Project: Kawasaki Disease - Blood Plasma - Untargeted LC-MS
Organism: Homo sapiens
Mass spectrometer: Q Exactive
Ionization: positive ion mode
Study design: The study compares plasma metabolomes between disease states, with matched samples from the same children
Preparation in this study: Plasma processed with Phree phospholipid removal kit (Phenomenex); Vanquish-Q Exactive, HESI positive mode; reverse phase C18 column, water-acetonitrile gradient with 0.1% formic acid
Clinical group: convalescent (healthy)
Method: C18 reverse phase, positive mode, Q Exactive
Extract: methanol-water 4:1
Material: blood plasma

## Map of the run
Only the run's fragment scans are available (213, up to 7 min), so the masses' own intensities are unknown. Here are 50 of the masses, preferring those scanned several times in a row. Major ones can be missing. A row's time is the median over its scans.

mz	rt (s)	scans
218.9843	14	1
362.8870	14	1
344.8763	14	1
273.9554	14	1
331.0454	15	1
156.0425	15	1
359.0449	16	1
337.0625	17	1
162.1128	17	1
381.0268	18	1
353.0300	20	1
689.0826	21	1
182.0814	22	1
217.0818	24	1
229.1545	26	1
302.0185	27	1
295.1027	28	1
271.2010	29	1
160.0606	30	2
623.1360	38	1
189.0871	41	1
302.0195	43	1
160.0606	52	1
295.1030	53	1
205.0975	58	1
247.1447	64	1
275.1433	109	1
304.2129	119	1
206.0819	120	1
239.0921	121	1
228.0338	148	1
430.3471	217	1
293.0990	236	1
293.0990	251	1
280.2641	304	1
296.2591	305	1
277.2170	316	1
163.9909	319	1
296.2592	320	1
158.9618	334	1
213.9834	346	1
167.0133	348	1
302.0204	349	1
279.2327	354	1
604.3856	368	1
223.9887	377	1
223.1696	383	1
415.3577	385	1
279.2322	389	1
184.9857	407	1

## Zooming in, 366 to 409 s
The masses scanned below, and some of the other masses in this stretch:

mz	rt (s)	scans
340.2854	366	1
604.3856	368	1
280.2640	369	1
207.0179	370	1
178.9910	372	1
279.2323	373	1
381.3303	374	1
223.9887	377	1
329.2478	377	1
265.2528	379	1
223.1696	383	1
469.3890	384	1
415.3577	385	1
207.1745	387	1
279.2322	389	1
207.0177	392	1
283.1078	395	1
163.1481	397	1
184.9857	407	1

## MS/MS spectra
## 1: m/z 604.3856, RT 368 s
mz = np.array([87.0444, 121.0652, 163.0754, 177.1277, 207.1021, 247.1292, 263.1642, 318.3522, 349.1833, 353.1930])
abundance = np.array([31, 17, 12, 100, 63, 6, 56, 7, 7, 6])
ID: [M+NH4]+ of C34H50O8, probably Cc1cc(CCC(=O)OCCOCCOCCOC(=O)CCc2cc(C)c(O)c(C(C)(C)C)c2)cc(C(C)(C)C)c1O. (p = 0.83). Class: Benzene and substituted derivatives.
Annotated peaks:
263.1642: C16H23O3+
207.1021: C12H15O3+
177.1277: C12H17O+
163.0754: C10H11O2+
121.0652: C8H9O+
87.0444: C4H7O2+
Candidates for C34H50O8 [M+NH4]+, with the chance of each:
Cc1cc(CCC(=O)OCCOCCOCCOC(=O)CCc2cc(C)c(O)c(C(C)(C)C)c2)cc(C(C)(C)C)c1O: 0.83
other: 0.17

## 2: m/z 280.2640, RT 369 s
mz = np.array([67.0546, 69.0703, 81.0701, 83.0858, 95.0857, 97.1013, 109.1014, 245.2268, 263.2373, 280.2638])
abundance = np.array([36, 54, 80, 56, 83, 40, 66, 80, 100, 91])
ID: A weak lead: FA 18:2 amide, C18H33NO, [M+H]+. (p = 0.66).
Annotated peaks:
280.2638: C18H34NO+ (precursor)
263.2373: C18H31O+ (NH3 lost)
245.2268: C18H29+ (H2O + NH3 lost)
109.1014: C8H13+
97.1013: C7H13+
95.0857: C7H11+
83.0858: C6H11+
81.0701: C6H9+
69.0703: C5H9+
67.0546: C5H7+

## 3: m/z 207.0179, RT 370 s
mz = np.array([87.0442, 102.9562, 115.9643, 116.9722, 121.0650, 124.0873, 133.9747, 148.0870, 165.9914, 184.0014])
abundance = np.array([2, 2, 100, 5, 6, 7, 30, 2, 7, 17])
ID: Unknown.

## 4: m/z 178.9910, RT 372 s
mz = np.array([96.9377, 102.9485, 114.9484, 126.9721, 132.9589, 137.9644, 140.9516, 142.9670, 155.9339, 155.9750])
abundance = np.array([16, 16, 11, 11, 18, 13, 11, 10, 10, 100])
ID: Likely inorganic or metal-containing ion. (p = 0.80)

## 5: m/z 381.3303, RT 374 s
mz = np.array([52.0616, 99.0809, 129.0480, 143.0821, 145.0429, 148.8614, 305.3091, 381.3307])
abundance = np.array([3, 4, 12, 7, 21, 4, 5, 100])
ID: Fragments with one fitting formula: 143.0821 C6H11N2O2+, 99.0809 C6H11O+.

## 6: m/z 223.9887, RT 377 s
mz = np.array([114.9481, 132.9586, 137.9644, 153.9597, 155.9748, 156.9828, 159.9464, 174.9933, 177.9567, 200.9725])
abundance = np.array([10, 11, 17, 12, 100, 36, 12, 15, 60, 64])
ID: Likely inorganic or metal-containing ion. (p = 0.80)

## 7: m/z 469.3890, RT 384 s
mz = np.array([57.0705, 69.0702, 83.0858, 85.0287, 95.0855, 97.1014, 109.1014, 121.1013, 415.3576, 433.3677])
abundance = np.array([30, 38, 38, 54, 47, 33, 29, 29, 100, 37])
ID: Tentative composition C28H53O5+. This ion alone may not settle the call. (p = 0.81).
Annotated peaks:
433.3677: C28H49O3+ (2 H2O lost)
415.3576: C28H47O2+ (3 H2O lost)
121.1013: C9H13+
109.1014: C8H13+
97.1014: C7H13+
95.0855: C7H11+
85.0287: C4H5O2+
83.0858: C6H11+
69.0702: C5H9+
57.0705: C4H9+

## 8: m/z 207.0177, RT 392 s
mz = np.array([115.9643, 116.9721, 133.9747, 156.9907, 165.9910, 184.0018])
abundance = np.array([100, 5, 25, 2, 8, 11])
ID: Likely inorganic or metal-containing ion. (p = 0.80)

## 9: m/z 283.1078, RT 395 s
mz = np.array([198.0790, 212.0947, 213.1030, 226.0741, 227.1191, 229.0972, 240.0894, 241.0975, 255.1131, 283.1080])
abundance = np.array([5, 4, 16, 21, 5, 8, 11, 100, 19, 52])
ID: Tentative composition C16H15N2O3+. This spectrum alone may not be enough to confirm it. (p = 0.81).
Annotated peaks:
283.1080: C16H15N2O3+ (precursor)
255.1131: C15H15N2O2+ (CO lost)
241.0975: C14H13N2O2+ (C2H2O lost)
240.0894: C14H12N2O2+•
229.0972: C13H13N2O2+ (C3H2O lost)
227.1191: C14H15N2O+ (C2O2 lost)
226.0741: C13H10N2O2+•
213.1030: C13H13N2O+ (C3H2O2 lost)

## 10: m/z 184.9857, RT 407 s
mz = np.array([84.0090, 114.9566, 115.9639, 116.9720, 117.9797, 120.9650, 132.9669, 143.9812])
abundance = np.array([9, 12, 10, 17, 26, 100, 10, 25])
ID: Likely inorganic or metal-containing ion. (p = 0.80)

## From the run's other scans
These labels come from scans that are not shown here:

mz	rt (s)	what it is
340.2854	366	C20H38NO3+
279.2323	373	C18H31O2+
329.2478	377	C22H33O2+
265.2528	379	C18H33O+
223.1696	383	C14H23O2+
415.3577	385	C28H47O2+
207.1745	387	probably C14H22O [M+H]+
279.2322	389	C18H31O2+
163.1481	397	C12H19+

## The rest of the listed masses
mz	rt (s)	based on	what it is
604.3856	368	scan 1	likely Cc1cc(CCC(=O)OCCOCCOCCOC(=O)CCc2cc(C)c(O)c(C(C)(C)C)c2)cc(C(C)(C)C)c1O, C34H50O8 [M+NH4]+, usually a lab contaminant
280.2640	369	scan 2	tentatively FA 18:2 amide, C18H33NO [M+H]+
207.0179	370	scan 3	no label
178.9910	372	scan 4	probably an inorganic or metal-containing ion
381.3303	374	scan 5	no label
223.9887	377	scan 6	probably an inorganic or metal-containing ion
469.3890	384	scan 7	tentatively C28H53O5+
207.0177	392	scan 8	probably an inorganic or metal-containing ion
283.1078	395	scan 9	tentatively C16H15N2O3+
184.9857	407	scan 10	probably an inorganic or metal-containing ion